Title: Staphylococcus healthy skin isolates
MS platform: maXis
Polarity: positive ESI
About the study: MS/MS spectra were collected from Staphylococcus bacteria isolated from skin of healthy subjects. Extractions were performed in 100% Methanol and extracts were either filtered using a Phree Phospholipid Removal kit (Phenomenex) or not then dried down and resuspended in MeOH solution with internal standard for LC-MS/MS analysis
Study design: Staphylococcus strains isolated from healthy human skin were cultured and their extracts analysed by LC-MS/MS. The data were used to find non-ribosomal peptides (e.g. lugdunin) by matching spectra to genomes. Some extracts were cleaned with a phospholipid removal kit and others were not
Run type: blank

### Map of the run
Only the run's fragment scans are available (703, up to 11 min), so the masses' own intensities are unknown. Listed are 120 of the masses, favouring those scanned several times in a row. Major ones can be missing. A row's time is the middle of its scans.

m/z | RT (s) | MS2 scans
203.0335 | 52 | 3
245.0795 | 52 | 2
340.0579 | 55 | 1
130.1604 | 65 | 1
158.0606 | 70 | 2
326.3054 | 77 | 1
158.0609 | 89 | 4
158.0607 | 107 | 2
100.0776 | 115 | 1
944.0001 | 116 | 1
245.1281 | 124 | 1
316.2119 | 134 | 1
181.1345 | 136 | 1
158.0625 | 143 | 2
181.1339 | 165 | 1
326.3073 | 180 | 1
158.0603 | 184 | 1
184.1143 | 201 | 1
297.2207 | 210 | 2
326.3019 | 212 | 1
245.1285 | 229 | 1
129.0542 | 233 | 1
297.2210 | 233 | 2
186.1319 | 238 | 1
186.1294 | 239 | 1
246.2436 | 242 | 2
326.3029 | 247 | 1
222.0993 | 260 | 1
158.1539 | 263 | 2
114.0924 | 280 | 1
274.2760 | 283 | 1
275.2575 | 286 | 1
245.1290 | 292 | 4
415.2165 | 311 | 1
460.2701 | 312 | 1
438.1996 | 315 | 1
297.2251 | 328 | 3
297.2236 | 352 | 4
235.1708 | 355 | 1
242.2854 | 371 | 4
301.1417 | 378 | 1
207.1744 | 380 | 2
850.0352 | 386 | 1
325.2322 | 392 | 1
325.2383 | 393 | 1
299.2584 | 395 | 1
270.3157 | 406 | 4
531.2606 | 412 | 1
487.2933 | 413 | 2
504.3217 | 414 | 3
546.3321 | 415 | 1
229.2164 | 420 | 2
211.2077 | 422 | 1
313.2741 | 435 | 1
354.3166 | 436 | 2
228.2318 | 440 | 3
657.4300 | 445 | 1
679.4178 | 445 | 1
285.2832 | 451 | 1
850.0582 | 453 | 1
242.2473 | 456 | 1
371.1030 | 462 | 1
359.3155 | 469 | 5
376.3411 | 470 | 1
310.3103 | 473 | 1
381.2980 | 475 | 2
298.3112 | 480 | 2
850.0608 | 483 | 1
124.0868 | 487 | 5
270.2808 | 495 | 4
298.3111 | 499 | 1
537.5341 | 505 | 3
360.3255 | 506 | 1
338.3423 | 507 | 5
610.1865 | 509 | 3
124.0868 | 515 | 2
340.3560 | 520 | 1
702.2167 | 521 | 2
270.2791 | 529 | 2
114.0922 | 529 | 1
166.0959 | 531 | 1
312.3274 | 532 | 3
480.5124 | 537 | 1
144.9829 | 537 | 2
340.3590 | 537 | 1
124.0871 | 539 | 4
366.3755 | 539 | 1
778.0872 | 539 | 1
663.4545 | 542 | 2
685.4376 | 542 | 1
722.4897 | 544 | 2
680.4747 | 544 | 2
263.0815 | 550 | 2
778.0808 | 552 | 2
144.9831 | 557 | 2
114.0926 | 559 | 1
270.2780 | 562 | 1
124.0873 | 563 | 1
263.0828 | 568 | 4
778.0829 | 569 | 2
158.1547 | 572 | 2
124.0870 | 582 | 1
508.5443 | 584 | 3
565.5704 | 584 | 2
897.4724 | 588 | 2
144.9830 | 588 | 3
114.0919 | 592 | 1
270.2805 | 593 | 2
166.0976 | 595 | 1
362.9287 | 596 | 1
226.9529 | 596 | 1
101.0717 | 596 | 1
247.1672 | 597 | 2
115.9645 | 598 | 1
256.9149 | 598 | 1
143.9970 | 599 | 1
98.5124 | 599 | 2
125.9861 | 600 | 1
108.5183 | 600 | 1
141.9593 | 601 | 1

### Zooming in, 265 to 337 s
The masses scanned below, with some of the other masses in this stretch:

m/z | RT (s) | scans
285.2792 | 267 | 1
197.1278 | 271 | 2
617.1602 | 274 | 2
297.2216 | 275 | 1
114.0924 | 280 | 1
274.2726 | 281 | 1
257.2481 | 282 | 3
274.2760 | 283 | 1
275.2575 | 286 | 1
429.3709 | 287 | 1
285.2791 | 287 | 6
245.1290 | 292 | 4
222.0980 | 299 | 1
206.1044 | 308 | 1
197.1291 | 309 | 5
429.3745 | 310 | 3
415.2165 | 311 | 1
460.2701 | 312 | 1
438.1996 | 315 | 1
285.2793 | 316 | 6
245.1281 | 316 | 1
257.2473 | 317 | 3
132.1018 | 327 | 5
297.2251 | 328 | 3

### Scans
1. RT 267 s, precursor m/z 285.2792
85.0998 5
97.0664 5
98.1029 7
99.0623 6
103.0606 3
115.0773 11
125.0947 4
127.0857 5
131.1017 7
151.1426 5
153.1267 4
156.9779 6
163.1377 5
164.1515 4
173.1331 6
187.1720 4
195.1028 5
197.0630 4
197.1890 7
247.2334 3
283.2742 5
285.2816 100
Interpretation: Ion formula probably C18H37O2+. A better scan would help confirm this.

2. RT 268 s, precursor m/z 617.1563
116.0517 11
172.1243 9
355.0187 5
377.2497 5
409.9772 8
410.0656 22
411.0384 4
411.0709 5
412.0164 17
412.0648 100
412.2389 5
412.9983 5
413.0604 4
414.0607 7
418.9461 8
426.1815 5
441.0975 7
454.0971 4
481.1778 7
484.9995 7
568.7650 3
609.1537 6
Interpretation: Unknown.

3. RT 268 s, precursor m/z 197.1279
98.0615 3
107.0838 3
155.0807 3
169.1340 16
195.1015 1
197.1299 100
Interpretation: Likely formula C10H16N2O2 ([M+H]+, ion C10H17N2O2+). Confidence 0.87.
Peak assignments: 98.0615 C5H8NO+; 107.0838 C8H11+; 155.0807 C7H11N2O2+; 169.1340 C9H17N2O+; 197.1299 precursor

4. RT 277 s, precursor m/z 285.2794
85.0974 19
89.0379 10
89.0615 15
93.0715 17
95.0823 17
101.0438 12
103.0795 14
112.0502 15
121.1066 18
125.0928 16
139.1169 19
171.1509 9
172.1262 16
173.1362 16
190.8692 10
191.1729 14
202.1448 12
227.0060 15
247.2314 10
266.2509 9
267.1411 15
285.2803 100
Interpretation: Ion formula probably C18H37O2+. A better scan would help confirm this. Much of the strong signal is not assigned to this ion.

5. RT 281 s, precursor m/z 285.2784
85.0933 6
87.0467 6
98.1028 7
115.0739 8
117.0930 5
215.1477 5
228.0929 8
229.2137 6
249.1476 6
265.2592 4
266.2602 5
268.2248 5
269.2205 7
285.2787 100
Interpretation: Ion formula probably C18H37O2+. A better scan would help confirm this.

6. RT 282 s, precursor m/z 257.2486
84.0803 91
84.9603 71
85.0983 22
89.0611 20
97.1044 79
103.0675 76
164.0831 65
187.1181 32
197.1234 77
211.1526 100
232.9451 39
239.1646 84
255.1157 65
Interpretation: Low-mass fragments fit 89.0611 C4H9O2+.

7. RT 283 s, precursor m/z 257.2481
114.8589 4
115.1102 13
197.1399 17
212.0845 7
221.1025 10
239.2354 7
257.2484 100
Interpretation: Ion formula probably C16H33O2+. A better scan would help confirm this.

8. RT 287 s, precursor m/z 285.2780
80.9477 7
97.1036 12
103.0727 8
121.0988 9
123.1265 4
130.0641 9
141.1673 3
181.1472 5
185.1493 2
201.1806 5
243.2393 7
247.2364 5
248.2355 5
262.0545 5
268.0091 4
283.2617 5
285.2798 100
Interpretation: Ion formula probably C18H37O2+. A better scan would help confirm this.

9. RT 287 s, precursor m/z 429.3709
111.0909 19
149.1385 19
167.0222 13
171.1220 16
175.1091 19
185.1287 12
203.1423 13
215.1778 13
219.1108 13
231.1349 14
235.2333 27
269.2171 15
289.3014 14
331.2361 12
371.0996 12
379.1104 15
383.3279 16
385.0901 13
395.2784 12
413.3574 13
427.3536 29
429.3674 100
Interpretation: Mass differences fit C2H6O to 383.3279. Low-mass fragments fit 149.1385 C5H17N4O+.

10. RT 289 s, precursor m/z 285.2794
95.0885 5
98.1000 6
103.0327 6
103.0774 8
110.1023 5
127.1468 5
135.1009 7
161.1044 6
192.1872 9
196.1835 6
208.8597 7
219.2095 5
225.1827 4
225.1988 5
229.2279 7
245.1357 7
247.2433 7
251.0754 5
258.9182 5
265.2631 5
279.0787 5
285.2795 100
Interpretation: Ion formula probably C18H37O2+. A better scan would help confirm this.

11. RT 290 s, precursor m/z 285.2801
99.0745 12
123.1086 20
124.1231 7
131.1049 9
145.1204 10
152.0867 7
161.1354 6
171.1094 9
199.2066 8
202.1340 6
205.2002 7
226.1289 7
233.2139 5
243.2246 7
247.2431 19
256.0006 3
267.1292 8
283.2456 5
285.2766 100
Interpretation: Ion formula probably C18H37O2+. A better scan would help confirm this.

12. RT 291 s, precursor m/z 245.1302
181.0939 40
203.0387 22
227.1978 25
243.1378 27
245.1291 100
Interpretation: Ion formula probably C14H17N2O2+. A better scan would help confirm this.

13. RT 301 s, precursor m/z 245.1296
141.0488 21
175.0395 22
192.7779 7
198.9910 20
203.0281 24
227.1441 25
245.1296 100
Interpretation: Ion formula probably C14H17N2O2+. A better scan would help confirm this. Much of the strong signal is not assigned to this ion.

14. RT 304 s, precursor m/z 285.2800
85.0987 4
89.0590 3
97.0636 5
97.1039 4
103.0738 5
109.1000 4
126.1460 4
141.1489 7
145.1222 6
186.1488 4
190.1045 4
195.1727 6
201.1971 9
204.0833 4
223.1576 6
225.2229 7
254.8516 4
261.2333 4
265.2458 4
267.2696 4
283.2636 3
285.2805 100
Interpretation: Ion formula probably C18H37O2+. A better scan would help confirm this.

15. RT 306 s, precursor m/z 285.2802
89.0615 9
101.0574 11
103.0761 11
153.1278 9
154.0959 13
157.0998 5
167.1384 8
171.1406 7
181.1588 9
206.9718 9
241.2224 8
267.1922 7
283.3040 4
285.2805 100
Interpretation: Ion formula probably C18H37O2+. A better scan would help confirm this.

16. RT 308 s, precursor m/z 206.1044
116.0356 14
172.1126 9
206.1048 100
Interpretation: Ion formula probably C9H20NS2+. A better scan would help confirm this.

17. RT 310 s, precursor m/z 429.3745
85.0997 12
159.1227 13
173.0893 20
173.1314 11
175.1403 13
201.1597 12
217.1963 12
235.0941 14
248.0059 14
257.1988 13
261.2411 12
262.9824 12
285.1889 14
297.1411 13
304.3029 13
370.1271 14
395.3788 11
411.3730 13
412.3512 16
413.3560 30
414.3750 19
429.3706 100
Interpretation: Mass differences fit NH3 to 412.3512. Low-mass fragments fit 85.0997 C6H13+.

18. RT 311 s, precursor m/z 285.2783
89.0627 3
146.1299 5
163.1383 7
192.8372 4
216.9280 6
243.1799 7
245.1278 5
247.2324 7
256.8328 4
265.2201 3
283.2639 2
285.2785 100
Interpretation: Ion formula probably C18H37O2+. A better scan would help confirm this.

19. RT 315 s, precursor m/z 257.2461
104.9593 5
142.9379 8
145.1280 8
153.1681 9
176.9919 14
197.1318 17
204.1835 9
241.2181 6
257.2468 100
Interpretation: Composition C16H33O2+; not identified further. A better scan would help confirm this.

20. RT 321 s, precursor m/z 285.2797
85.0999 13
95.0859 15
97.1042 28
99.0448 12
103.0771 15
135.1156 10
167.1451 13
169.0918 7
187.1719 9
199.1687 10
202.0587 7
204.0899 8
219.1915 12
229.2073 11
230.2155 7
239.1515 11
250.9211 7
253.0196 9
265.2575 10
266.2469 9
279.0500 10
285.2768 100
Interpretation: Low-mass fragments fit 103.0771 C5H11O2+, 85.0999 C6H13+.

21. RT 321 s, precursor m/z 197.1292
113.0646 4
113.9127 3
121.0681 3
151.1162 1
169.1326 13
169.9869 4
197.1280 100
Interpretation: Ion formula probably C10H17N2O2+. A better scan would help confirm this.

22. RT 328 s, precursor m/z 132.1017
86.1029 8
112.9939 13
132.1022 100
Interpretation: Composition C6H14NO2+; not identified further. A better scan would help confirm this.

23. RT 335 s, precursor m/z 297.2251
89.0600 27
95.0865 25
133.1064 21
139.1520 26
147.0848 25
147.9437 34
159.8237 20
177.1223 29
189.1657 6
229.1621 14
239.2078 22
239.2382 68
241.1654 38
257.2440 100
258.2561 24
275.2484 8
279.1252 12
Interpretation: Mass differences fit C4H8 to 241.1654, C5H8 to 229.1621. Low-mass fragments fit 95.0865 C7H11+, 89.0600 C4H9O2+.

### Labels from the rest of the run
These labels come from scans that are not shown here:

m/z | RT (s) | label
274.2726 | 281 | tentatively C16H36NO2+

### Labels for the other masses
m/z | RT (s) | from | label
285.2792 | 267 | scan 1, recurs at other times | tentatively C18H37O2+ (perhaps background, or a peak's tail)
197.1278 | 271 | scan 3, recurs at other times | probably C10H16N2O2 [M+H]+ (perhaps background, or a peak's tail)
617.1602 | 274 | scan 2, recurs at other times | no label (perhaps background, or a peak's tail)
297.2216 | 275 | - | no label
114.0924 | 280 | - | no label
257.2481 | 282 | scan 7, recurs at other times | tentatively C16H33O2+ (perhaps background, or a peak's tail)
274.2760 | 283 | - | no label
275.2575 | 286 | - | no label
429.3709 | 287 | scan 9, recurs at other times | no label (perhaps background, or a peak's tail)
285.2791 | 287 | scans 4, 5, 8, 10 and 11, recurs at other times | tentatively C18H37O2+ (the spectrum may be mixed) (perhaps background, or a peak's tail)
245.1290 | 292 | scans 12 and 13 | tentatively C14H17N2O2+
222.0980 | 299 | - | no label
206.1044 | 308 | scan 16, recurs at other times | tentatively C9H20NS2+ (perhaps background, or a peak's tail)
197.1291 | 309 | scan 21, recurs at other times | tentatively C10H17N2O2+ (perhaps background, or a peak's tail)
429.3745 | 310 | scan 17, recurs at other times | no label (perhaps background, or a peak's tail)
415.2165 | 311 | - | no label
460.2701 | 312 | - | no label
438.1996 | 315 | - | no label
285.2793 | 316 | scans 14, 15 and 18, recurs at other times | tentatively C18H37O2+ (perhaps background, or a peak's tail)
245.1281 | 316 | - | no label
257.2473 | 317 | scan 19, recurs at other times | probably C16H33O2+ (perhaps background, or a peak's tail)
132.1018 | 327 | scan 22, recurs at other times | probably C6H14NO2+ (perhaps background, or a peak's tail)
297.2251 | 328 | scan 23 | no label